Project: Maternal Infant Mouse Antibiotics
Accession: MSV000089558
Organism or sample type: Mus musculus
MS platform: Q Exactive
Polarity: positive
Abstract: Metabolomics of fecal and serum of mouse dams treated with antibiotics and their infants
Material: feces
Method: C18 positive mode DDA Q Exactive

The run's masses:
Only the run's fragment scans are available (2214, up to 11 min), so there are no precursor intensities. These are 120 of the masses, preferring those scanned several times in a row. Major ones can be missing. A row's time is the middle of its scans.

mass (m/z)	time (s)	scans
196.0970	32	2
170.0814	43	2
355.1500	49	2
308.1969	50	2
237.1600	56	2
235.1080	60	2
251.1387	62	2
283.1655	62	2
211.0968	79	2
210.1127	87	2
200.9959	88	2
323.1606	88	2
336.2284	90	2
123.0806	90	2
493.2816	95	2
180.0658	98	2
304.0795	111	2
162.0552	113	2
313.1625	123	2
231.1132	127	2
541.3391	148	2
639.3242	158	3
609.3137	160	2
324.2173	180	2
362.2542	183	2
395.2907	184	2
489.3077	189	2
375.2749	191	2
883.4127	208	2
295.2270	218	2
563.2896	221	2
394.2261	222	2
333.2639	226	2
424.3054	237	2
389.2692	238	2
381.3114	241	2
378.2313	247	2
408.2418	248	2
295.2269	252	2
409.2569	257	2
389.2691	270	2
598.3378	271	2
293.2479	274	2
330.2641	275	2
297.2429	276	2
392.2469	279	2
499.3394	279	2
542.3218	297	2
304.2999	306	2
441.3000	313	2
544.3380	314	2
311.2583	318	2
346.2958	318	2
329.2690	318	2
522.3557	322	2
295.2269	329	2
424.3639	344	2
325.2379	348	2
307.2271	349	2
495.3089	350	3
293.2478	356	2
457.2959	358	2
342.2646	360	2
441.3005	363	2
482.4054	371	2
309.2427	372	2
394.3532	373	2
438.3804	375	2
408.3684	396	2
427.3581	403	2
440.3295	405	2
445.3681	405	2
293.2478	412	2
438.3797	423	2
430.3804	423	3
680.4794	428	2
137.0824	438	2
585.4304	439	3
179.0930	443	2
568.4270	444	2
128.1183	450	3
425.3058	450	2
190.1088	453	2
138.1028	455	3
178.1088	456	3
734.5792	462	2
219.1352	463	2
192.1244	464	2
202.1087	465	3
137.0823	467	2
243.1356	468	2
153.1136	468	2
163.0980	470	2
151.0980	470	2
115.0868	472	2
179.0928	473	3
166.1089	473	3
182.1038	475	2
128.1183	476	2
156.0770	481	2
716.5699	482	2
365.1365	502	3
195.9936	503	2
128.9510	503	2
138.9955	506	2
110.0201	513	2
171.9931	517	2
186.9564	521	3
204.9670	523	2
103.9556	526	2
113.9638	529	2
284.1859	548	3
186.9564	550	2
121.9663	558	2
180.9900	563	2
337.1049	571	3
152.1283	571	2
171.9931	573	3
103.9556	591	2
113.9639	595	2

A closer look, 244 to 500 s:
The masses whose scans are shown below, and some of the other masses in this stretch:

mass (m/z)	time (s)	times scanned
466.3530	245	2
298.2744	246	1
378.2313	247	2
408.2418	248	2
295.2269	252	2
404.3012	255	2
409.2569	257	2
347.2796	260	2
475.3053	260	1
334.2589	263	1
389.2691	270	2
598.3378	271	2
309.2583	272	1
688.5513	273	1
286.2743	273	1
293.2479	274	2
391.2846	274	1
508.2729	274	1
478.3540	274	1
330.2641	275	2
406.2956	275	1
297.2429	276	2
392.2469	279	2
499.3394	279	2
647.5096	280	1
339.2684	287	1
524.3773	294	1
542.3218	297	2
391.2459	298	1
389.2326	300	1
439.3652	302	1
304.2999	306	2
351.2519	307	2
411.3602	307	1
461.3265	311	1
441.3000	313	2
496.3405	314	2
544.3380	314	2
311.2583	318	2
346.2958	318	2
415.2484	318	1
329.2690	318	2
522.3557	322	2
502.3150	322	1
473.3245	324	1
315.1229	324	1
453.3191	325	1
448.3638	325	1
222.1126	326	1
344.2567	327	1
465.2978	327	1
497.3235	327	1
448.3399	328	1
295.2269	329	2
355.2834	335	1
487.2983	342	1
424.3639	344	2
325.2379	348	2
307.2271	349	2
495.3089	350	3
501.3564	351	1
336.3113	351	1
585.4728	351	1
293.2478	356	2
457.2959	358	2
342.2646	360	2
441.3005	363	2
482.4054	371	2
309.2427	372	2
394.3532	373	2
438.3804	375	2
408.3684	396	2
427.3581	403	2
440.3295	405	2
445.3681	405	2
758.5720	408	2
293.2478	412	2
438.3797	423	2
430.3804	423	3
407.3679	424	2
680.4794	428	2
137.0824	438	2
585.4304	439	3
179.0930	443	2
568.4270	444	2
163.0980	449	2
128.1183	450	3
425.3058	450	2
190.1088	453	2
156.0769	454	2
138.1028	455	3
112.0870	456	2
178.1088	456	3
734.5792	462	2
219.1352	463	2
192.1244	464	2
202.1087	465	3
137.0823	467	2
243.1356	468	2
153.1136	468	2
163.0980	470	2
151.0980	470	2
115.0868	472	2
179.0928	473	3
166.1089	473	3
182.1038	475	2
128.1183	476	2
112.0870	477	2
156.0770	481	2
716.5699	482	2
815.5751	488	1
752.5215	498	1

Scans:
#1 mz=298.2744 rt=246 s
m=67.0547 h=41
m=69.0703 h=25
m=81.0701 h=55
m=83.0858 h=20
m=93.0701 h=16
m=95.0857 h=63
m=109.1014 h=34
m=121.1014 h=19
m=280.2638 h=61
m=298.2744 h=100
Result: The ion is C18H36NO2+.
Annotated peaks:
67.0547 C5H7+
69.0703 C5H9+
81.0701 C6H9+
83.0858 C6H11+
93.0701 C7H9+
95.0857 C7H11+
109.1014 C8H13+
280.2638 C18H34NO+
298.2744 precursor

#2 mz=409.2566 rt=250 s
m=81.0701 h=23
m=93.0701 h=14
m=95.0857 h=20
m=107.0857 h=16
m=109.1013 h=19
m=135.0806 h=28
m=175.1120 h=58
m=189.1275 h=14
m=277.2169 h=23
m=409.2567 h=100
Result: Likely formula C21H38O6 ([M+Na]+, ion C21H38NaO6+). Another ion of the same compound would help confirm this.
Annotated peaks:
81.0701 C6H9+
93.0701 C7H9+
95.0857 C7H11+
107.0857 C8H11+
109.1013 C8H13+
135.0806 C9H11O+
175.1120 C12H15O+
189.1275 C13H17O+
277.2169 C18H29O2+
409.2567 precursor

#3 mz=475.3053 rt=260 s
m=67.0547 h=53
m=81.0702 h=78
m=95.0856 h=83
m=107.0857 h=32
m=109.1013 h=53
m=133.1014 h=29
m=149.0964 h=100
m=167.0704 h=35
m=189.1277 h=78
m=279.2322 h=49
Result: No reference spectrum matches. Tentative formulas, best first: C28H43O6+, score 0.82. Under C28H43O6+: fragments: 279.2322 C18H31O2+, 189.1277 C13H17O+, 167.0704 C9H11O3+, 149.0964 C10H13O+, 133.1014 C10H13+, 109.1013 C8H13+, 107.0857 C8H11+, 95.0856 C7H11+, 81.0702 C6H9+, 67.0547 C5H7+.

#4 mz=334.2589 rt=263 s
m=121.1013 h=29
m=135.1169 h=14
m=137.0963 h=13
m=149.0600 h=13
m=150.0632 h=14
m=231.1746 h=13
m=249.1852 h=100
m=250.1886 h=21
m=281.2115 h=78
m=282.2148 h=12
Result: Likely formula C17H32O5 ([M+NH4]+, ion C17H36NO5+). Class: Fatty Acyls.
Annotated peaks:
135.1169 C10H15+
137.0963 C9H13O+
149.0600 C9H9O2+
231.1746 C16H23O+
249.1852 C16H25O2+
281.2115 C17H29O3+

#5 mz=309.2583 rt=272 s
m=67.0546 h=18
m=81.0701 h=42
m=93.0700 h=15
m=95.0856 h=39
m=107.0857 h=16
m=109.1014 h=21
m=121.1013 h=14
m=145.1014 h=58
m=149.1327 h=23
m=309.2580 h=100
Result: The ion is C23H33+. May be an in-source fragment.
Annotated peaks:
67.0546 C5H7+
81.0701 C6H9+
93.0700 C7H9+
95.0856 C7H11+
107.0857 C8H11+
109.1014 C8H13+
145.1014 C11H13+
149.1327 C11H17+
309.2580 precursor

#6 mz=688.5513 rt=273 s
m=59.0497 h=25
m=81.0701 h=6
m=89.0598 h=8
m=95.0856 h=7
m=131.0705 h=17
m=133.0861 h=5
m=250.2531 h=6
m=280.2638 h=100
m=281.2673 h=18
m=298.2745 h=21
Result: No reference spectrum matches. Tentative formulas, best first: C42H74NO6+, score 0.88. If right, neutral C42H70O6, [M+NH4]+. Under C42H74NO6+: fragment formulas: 298.2745 C18H36NO2+, 280.2638 C18H34NO+, 250.2531 C17H32N+, 131.0705 C6H11O3+, 95.0856 C7H11+, 81.0701 C6H9+, 59.0497 C3H7O+.

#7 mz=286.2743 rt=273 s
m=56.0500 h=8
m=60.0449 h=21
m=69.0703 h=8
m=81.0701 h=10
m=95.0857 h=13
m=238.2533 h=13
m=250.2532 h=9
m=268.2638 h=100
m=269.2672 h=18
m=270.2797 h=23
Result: Likely formula C17H35NO2 ([M+H]+, ion C17H36NO2+).
Candidates for C17H35NO2 [M+H]+, with the chance of each:
3-dehydro-15-methylhexadecasphinganine, CC(C)CCCCCCCCCCCC(=O)C(N)CO: 9%
none of these: 91%
Annotated peaks:
56.0500 C3H6N+
60.0449 C2H6NO+
69.0703 C5H9+
81.0701 C6H9+
95.0857 C7H11+
238.2533 C16H32N+
250.2532 C17H32N+
268.2638 C17H34NO+

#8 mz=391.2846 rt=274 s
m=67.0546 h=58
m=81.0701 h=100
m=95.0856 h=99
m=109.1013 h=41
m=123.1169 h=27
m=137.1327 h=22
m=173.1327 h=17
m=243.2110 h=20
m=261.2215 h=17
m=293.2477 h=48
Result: The ion is C24H39O4+.
Annotated peaks:
67.0546 C5H7+
81.0701 C6H9+
95.0856 C7H11+
109.1013 C8H13+
123.1169 C9H15+
137.1327 C10H17+
173.1327 C13H17+
243.2110 C18H27+
261.2215 C18H29O+
293.2477 C19H33O2+

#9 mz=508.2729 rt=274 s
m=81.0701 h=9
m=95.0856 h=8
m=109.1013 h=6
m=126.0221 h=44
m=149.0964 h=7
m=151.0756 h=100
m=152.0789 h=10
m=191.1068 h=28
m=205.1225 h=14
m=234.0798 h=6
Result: Likely formula C27H41NO6S ([M+H]+, ion C27H42NO6S+). Class: Prenol lipids.
Candidates for C27H41NO6S [M+H]+, with the chance of each:
CC(=CCCC1(C)CCc2cc(O)c(C)c(C)c2O1)CCC=C(C)CCC(=O)NCCS(=O)(=O)O (in silico): 21%
none of these: 79%
Annotated peaks:
81.0701 C6H9+
95.0856 C7H11+
109.1013 C8H13+
126.0221 C2H8NO3S+
149.0964 C10H13O+
151.0756 C9H11O2+
191.1068 C12H15O2+
205.1225 C13H17O2+
234.0798 C9H16NO4S+

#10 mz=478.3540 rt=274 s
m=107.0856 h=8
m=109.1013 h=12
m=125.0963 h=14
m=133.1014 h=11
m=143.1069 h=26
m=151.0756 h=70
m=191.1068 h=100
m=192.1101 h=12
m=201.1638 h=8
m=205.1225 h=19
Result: Likely formula C28H44O5 ([M+NH4]+, ion C28H48NO5+). Class: Prenol lipids.
Annotated peaks:
107.0856 C8H11+
109.1013 C8H13+
125.0963 C8H13O+
133.1014 C10H13+
143.1069 C8H15O2+
151.0756 C9H11O2+
191.1068 C12H15O2+
201.1638 C15H21+
205.1225 C13H17O2+

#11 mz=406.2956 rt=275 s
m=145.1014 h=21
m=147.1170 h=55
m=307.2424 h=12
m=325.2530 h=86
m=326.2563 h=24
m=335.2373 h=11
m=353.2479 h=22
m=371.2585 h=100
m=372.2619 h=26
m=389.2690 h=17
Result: Likely formula C24H36O4 ([M+NH4]+, ion C24H40NO4+). Class: Steroids and steroid derivatives.
Candidates for C24H36O4 [M+NH4]+, with the chance of each:
3,12-Diketocholanic acid, CC(CCC(=O)O)C1CCC2C3CCC4CC(=O)CCC4(C)C3CC(=O)C12C: 45%
3,7-Diketocholanic acid, CC(CCC(=O)O)C1CCC2C3C(=O)CC4CC(=O)CCC4(C)C3CCC12C: 7%
none of these: 48%
Annotated peaks:
145.1014 C11H13+
147.1170 C11H15+
307.2424 C23H31+
325.2530 C23H33O+
335.2373 C24H31O+
353.2479 C24H33O2+
371.2585 C24H35O3+
389.2690 C24H37O4+

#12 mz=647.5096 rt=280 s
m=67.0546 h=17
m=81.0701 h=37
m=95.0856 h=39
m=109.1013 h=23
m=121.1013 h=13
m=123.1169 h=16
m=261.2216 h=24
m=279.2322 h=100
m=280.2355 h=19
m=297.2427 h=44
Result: The ion is C36H71O9+. Another ion of the same compound would help confirm this.
Annotated peaks:
67.0546 C5H7+
81.0701 C6H9+
95.0856 C7H11+
109.1013 C8H13+
123.1169 C9H15+
261.2216 C18H29O+
279.2322 C18H31O2+
297.2427 C18H33O3+

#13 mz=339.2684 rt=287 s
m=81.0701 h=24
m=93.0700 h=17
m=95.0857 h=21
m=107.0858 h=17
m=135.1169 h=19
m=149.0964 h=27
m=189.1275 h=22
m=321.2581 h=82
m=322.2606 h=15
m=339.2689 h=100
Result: Ion formula probably C24H35O+. May be an in-source fragment.
Annotated peaks:
81.0701 C6H9+
93.0700 C7H9+
95.0857 C7H11+
107.0858 C8H11+
135.1169 C10H15+
149.0964 C10H13O+
189.1275 C13H17O+
321.2581 C24H33+
339.2689 precursor

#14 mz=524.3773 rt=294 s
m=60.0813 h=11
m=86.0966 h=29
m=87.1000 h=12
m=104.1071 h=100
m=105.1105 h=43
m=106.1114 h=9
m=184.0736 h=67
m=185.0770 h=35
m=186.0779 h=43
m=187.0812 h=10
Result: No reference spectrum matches. No formula scored well. Low-mass fragments fit 104.1071 C5H14NO+, 86.0966 C5H12N+, 60.0813 C3H10N+.

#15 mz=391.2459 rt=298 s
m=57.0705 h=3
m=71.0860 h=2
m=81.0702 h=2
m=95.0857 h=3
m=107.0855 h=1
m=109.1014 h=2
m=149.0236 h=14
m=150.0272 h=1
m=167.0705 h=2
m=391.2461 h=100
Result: Likely formula C21H36O5 ([M+Na]+, ion C21H36NaO5+).
Annotated peaks:
57.0705 C4H9+
71.0860 C5H11+
81.0702 C6H9+
95.0857 C7H11+
107.0855 C8H11+
109.1014 C8H13+
149.0236 C8H5O3+
167.0705 C9H11O3+
391.2461 precursor

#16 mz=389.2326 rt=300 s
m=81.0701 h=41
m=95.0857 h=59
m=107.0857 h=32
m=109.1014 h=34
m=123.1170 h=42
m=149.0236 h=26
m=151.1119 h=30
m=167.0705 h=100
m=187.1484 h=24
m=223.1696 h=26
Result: The ion is C23H33O5+.
Annotated peaks:
81.0701 C6H9+
95.0857 C7H11+
107.0857 C8H11+
109.1014 C8H13+
123.1170 C9H15+
149.0236 C8H5O3+
151.1119 C10H15O+
167.0705 C9H11O3+
187.1484 C14H19+
223.1696 C14H23O2+

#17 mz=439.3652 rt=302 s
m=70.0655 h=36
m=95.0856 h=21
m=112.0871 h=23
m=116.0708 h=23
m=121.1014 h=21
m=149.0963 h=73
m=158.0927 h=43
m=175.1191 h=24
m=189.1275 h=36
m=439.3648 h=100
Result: C24H46N4O3, seen as [M+H]+: FA 18:1 amide of arginine. Belongs to N-acyl amide.
Annotated peaks:
70.0655 C4H8N+
95.0856 C7H11+
112.0871 C5H10N3+
116.0708 C5H10NO2+
149.0963 C10H13O+
158.0927 C6H12N3O2+
175.1191 C6H15N4O2+
189.1275 C13H17O+
439.3648 precursor

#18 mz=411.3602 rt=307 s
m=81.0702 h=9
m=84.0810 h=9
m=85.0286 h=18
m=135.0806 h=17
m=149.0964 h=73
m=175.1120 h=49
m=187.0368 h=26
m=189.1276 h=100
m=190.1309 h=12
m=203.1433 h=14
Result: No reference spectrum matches. No formula scored well. Low-mass fragments fit 149.0964 C10H13O+, 135.0806 C9H11O+, 85.0286 C4H5O2+, 84.0810 C5H10N+, 81.0702 C6H9+.

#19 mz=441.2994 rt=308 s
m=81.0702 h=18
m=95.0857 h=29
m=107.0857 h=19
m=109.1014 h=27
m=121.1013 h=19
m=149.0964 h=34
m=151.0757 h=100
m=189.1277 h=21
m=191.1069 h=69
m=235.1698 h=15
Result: Ion formula probably C28H41O4+. Another ion of the same compound would help confirm this.
Annotated peaks:
81.0702 C6H9+
95.0857 C7H11+
107.0857 C8H11+
109.1014 C8H13+
149.0964 C10H13O+
151.0757 C9H11O2+
189.1277 C13H17O+
191.1069 C12H15O2+
235.1698 C15H23O2+

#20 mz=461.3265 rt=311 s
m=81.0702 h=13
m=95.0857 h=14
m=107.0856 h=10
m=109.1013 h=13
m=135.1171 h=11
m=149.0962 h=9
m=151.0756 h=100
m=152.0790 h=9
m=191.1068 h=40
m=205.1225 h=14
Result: The ion is C28H45O5+. Class: Prenol lipids.
Annotated peaks:
81.0702 C6H9+
95.0857 C7H11+
107.0856 C8H11+
109.1013 C8H13+
135.1171 C10H15+
149.0962 C10H13O+
151.0756 C9H11O2+
191.1068 C12H15O2+
205.1225 C13H17O2+

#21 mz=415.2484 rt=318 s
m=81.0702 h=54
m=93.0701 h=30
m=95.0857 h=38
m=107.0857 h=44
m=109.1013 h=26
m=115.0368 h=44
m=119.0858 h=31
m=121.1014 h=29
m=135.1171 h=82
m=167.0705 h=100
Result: The ion is C25H35O5+. Class: Prenol lipids.
Annotated peaks:
81.0702 C6H9+
93.0701 C7H9+
95.0857 C7H11+
107.0857 C8H11+
109.1013 C8H13+
119.0858 C9H11+
135.1171 C10H15+
167.0705 C9H11O3+

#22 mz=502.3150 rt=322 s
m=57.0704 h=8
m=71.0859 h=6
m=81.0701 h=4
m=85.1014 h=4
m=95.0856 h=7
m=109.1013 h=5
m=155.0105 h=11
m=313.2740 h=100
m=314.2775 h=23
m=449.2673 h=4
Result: Likely the lipid LPG 16:0 (C22H45O9P, [M+NH4]+).
Annotated peaks:
57.0704 C4H9+
71.0859 C5H11+
81.0701 C6H9+
85.1014 C6H13+
95.0856 C7H11+
109.1013 C8H13+
155.0105 C3H8O5P+
313.2740 C19H37O3+
449.2673 C22H42O7P+

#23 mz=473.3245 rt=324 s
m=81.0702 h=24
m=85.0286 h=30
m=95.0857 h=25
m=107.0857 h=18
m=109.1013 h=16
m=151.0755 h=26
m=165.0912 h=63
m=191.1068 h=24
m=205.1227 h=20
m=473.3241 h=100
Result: Likely formula C27H46O5 ([M+Na]+, ion C27H46NaO5+).
Annotated peaks:
81.0702 C6H9+
85.0286 C4H5O2+
95.0857 C7H11+
107.0857 C8H11+
109.1013 C8H13+
151.0755 C9H11O2+
165.0912 C10H13O2+
191.1068 C12H15O2+
205.1227 C13H17O2+
473.3241 precursor

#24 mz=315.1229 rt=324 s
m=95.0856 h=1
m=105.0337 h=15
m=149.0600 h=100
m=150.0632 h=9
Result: [M+H]+ of C18H18O5, probably Diethylene glycol dibenzoate, O=C(OCCOCCOC(=O)c1ccccc1)c1ccccc1.
Candidates for C18H18O5 [M+H]+, with the chance of each:
Diethylene glycol dibenzoate, O=C(OCCOCCOC(=O)c1ccccc1)c1ccccc1: 84%
none of these: 16%
Annotated peaks:
105.0337 C7H5O+ benzoyl
149.0600 C9H9O2+ (piece *CCOC(=O)c1ccccc1)

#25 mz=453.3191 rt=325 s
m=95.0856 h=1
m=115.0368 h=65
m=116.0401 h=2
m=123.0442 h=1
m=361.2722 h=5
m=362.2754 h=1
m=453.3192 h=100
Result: Likely formula C24H46O6 ([M+Na]+, ion C24H46NaO6+).
Annotated peaks:
115.0368 C3H8NaO3+
361.2722 C21H38NaO3+
453.3192 precursor

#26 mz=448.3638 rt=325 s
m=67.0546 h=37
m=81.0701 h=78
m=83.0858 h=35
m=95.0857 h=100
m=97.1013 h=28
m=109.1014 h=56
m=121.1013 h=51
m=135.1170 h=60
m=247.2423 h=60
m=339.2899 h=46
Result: Appears at about the same time as scan 25, and together they fit one molecule, C24H46O6, as [M+Na]+ there and [M+NH4]+ here. [M+NH4]+ of C24H46O6; a weak lead is Diglyceryl monooleate, CCCCCCCCC=CCCCCCCCC(=O)OCC(O)COCC(O)CO or something close to it. Class: Glycerolipids.
Candidates for C24H46O6 [M+NH4]+, with the chance of each:
Diglyceryl monooleate, CCCCCCCCC=CCCCCCCCC(=O)OCC(O)COCC(O)CO: 28%
[2-(2,3-dihydroxypropoxy)-3-hydroxypropyl] octadec-9-enoate, CCCCCCCCC=CCCCCCCCC(=O)OCC(CO)OCC(O)CO: 9%
CCCCCCCCC=CCCCCCCCC(=O)OC(CO)COCC(O)CO: 6%
none of these: 57%
Annotated peaks:
67.0546 C5H7+
81.0701 C6H9+
83.0858 C6H11+
95.0857 C7H11+
97.1013 C7H13+
109.1014 C8H13+
135.1170 C10H15+
339.2899 C21H39O3+

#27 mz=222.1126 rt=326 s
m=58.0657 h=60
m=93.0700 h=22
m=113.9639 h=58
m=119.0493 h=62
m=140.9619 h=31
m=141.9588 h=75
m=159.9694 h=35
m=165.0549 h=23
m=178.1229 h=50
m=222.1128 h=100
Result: Ion formula probably C12H16NO3+.
Annotated peaks:
58.0657 C3H8N+
93.0700 C7H9+
119.0493 C8H7O+
165.0549 C9H9O3+
178.1229 C11H16NO+
222.1128 precursor

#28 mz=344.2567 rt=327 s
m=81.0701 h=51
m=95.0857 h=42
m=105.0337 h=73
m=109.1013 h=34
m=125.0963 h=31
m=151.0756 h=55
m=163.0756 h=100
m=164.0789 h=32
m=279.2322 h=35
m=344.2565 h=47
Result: Likely the lipid NAE 18:3 (C20H35NO2, [M+Na]+). Another ion of the same compound would help confirm this.
Annotated peaks:
81.0701 C6H9+
95.0857 C7H11+
105.0337 C7H5O+
109.1013 C8H13+
125.0963 C8H13O+
151.0756 C9H11O2+
163.0756 C10H11O2+
279.2322 C18H31O2+
344.2565 precursor

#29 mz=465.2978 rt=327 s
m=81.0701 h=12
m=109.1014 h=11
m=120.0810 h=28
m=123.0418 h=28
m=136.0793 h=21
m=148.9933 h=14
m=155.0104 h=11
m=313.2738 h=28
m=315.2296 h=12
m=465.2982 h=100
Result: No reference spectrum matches. No formula scored well. Low-mass fragments fit 120.0810 C8H10N+, 109.1014 C8H13+, 81.0701 C6H9+.

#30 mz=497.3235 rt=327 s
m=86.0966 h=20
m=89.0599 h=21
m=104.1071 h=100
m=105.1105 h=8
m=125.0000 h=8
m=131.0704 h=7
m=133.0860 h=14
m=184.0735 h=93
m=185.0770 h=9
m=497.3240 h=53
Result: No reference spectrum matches. No formula scored well. Low-mass fragments fit 133.0860 C6H13O3+, 131.0704 C6H11O3+, 104.1071 C5H14NO+, 89.0599 C4H9O2+, 86.0966 C5H12N+.

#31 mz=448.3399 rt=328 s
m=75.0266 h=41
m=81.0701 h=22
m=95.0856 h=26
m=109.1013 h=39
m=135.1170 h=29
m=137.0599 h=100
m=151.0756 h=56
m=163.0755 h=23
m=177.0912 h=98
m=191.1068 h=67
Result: The ion is C25H47NNaO4+. Class: Fatty Acyls. Another ion of the same compound would help confirm this.
Annotated peaks:
81.0701 C6H9+
95.0856 C7H11+
109.1013 C8H13+
135.1170 C10H15+
137.0599 C8H9O2+
151.0756 C9H11O2+
163.0755 C10H11O2+
177.0912 C11H13O2+
191.1068 C12H15O2+

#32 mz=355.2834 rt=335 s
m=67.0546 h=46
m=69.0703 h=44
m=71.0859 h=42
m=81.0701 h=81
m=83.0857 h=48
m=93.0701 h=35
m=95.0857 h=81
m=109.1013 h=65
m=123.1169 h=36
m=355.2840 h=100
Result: The ion is C21H39O4+. May be an in-source fragment.
Annotated peaks:
67.0546 C5H7+
69.0703 C5H9+
71.0859 C5H11+
81.0701 C6H9+
83.0857 C6H11+
93.0701 C7H9+
95.0857 C7H11+
109.1013 C8H13+
123.1169 C9H15+
355.2840 precursor

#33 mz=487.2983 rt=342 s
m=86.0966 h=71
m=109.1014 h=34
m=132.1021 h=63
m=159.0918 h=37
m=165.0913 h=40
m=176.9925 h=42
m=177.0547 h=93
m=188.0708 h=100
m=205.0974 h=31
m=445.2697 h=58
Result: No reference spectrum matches. Tentative formulas, best first: C28H43N2O3S+, score 0.09. Low-mass fragments fit 165.0913 C10H13O2+, 159.0918 C10H11N2+, 132.1021 C6H14NO2+, 109.1014 C8H13+, 86.0966 C5H12N+.

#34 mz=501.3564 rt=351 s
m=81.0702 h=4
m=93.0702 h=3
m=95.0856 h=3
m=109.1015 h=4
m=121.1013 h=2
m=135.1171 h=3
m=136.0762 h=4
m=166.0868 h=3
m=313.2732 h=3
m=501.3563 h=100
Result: Ion formula probably C31H49O5+. This scan alone may not settle the call.
Annotated peaks:
81.0702 C6H9+
93.0702 C7H9+
95.0856 C7H11+
109.1015 C8H13+
135.1171 C10H15+
313.2732 C19H37O3+
501.3563 precursor

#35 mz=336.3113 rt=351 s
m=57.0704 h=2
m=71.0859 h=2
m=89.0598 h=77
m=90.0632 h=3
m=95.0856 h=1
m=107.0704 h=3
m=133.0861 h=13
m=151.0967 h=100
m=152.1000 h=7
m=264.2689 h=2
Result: Likely Triethylene Glycol Monododecyl Ether, CCCCCCCCCCCCOCCOCCOCCO or a close isomer (C18H38O4, [M+NH4]+). Class: Organooxygen compounds.
Annotated peaks:
151.0967 C6H15O4+

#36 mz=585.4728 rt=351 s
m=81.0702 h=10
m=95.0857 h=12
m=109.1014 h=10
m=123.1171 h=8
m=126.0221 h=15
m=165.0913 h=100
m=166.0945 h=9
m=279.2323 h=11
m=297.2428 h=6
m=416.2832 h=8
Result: Ion formula probably C34H65O7+.
Annotated peaks:
81.0702 C6H9+
95.0857 C7H11+
109.1014 C8H13+
123.1171 C9H15+
165.0913 C10H13O2+
279.2323 C18H31O2+
297.2428 C18H33O3+

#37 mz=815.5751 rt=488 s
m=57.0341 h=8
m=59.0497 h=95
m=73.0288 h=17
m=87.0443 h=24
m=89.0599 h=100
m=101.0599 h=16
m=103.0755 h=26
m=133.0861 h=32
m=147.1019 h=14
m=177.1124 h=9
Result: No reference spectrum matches. No formula scored well. Low-mass fragments fit 147.1019 C7H15O3+, 133.0861 C6H13O3+, 103.0755 C5H11O2+, 101.0599 C5H9O2+, 89.0599 C4H9O2+, 87.0443 C4H7O2+, 73.0288 C3H5O2+, 59.0497 C3H7O+, 57.0341 C3H5O+.

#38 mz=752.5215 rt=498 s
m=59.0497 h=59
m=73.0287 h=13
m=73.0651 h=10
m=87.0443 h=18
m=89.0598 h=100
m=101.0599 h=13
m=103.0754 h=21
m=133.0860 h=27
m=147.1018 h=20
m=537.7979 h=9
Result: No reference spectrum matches. No formula scored well. Low-mass fragments fit 147.1018 C7H15O3+, 133.0860 C6H13O3+, 103.0754 C5H11O2+, 101.0599 C5H9O2+, 89.0598 C4H9O2+, 87.0443 C4H7O2+, 73.0651 C4H9O+, 73.0287 C3H5O2+, 59.0497 C3H7O+.

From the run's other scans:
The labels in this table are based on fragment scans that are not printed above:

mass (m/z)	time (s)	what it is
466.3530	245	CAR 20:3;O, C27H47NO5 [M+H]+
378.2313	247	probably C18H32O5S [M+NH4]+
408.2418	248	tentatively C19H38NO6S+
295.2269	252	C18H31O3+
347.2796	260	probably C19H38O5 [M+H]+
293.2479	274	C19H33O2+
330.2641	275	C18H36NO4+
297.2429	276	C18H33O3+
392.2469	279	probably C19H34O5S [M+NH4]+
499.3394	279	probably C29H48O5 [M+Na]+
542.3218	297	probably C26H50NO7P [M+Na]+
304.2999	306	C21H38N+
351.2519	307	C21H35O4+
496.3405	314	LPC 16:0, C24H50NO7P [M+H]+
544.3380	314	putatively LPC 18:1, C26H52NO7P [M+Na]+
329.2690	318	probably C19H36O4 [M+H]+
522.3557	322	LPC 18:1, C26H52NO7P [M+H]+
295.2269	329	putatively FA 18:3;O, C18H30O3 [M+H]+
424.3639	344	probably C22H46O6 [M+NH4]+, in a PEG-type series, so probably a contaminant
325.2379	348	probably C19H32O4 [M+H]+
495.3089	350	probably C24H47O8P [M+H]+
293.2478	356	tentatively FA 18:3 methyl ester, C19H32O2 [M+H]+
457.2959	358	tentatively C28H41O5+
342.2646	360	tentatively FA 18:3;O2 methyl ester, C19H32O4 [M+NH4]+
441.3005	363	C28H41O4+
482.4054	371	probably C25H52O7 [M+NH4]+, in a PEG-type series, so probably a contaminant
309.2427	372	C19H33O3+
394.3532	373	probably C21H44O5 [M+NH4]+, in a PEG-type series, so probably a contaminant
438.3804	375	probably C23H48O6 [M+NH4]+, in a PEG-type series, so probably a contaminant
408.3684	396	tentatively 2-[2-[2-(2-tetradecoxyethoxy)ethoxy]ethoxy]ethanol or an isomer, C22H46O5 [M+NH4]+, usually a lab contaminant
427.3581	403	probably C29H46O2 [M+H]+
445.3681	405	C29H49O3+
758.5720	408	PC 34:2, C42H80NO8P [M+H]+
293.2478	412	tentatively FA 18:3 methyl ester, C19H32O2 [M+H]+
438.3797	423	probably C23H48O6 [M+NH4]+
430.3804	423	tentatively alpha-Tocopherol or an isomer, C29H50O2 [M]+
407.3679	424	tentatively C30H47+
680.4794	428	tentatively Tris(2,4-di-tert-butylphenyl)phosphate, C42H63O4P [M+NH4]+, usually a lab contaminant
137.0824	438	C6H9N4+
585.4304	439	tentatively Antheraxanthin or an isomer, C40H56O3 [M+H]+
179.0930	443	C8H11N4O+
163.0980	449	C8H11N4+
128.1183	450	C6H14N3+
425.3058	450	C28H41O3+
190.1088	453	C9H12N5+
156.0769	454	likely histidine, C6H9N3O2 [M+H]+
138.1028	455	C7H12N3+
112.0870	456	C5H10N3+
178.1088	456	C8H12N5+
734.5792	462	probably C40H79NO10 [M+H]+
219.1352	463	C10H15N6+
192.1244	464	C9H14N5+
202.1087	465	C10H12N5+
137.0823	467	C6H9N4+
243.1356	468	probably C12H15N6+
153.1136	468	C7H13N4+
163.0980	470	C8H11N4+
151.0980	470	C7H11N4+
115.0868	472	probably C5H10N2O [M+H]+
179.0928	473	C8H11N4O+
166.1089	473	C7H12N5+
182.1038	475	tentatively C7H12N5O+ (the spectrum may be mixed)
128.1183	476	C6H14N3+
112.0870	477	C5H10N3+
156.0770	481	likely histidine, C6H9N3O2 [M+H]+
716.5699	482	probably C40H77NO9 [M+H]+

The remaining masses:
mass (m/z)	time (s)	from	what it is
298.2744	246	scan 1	C18H36NO2+
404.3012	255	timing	probably [M+NH4]+ of the molecule that gives 409.2569 (C21H38O6)
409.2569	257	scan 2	probably C21H38O6 [M+Na]+
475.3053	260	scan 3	no label
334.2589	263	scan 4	probably C17H32O5 [M+NH4]+
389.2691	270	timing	probably [M+H]+ of the molecule that gives 406.2956 (C24H36O4)
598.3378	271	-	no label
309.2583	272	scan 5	probably C23H33+
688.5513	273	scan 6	no label
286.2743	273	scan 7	probably C17H35NO2 [M+H]+
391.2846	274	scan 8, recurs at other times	C24H39O4+ (perhaps background, or a peak's tail)
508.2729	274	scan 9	probably C27H41NO6S [M+H]+
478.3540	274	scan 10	probably C28H44O5 [M+NH4]+
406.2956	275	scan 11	probably C24H36O4 [M+NH4]+
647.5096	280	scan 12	probably C36H71O9+
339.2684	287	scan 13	tentatively C24H35O+
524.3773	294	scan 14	no label
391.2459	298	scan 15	probably C21H36O5 [M+Na]+
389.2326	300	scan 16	C23H33O5+
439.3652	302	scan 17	putatively FA 18:1 amide of arginine, C24H46N4O3 [M+H]+
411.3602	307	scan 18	no label
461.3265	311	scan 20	C28H45O5+
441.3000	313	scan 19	tentatively C28H41O4+
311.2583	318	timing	probably [M+H-H2O]+ of the molecule that gives 329.2690 (C19H36O4)
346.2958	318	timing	probably [M+NH4]+ of the molecule that gives 329.2690 (C19H36O4)
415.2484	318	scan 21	C25H35O5+
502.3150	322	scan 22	likely LPG 16:0, C22H45O9P [M+NH4]+
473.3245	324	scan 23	probably C27H46O5 [M+Na]+
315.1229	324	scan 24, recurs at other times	likely Diethylene glycol dibenzoate, C18H18O5 [M+H]+, usually a lab contaminant (perhaps background, or a peak's tail)
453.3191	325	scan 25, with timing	probably [M+Na]+ of the molecule that gives 448.3638 (tentatively Diglyceryl monooleate or an isomer)
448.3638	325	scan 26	tentatively Diglyceryl monooleate or an isomer, C24H46O6 [M+NH4]+
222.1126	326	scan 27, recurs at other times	tentatively C12H16NO3+ (perhaps background, or a peak's tail)
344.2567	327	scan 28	likely NAE 18:3, C20H35NO2 [M+Na]+
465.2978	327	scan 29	no label
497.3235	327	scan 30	no label
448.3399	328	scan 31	probably C25H47NNaO4+
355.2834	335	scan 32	C21H39O4+
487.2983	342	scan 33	no label
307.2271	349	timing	probably [M+H-H2O]+ of the molecule that gives 325.2379 (C19H32O4)
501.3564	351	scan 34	tentatively C31H49O5+
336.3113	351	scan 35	likely Triethylene Glycol Monododecyl Ether or an isomer, C18H38O4 [M+NH4]+, usually a lab contaminant
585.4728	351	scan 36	tentatively C34H65O7+
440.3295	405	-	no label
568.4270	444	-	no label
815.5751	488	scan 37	no label
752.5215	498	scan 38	no label

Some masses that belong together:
- At 257 s, 2 masses probably come from one molecule, C21H38O6: 409.2569 [M+Na]+ and 404.3012 [M+NH4]+.
- At 275 s, 2 masses probably come from one molecule, C24H36O4: 406.2956 [M+NH4]+ and 389.2691 [M+H]+.
- At 318 s, 3 masses probably come from one molecule, C19H36O4: 329.2690 [M+H]+, 346.2958 [M+NH4]+ and 311.2583 [M+H-H2O]+.
- At 325 s, 2 masses probably come from one molecule, tentatively Diglyceryl monooleate or an isomer (C24H46O6): 448.3638 [M+NH4]+ and 453.3191 [M+Na]+.
- At 348 s, 2 masses probably come from one molecule, C19H32O4: 325.2379 [M+H]+ and 307.2271 [M+H-H2O]+.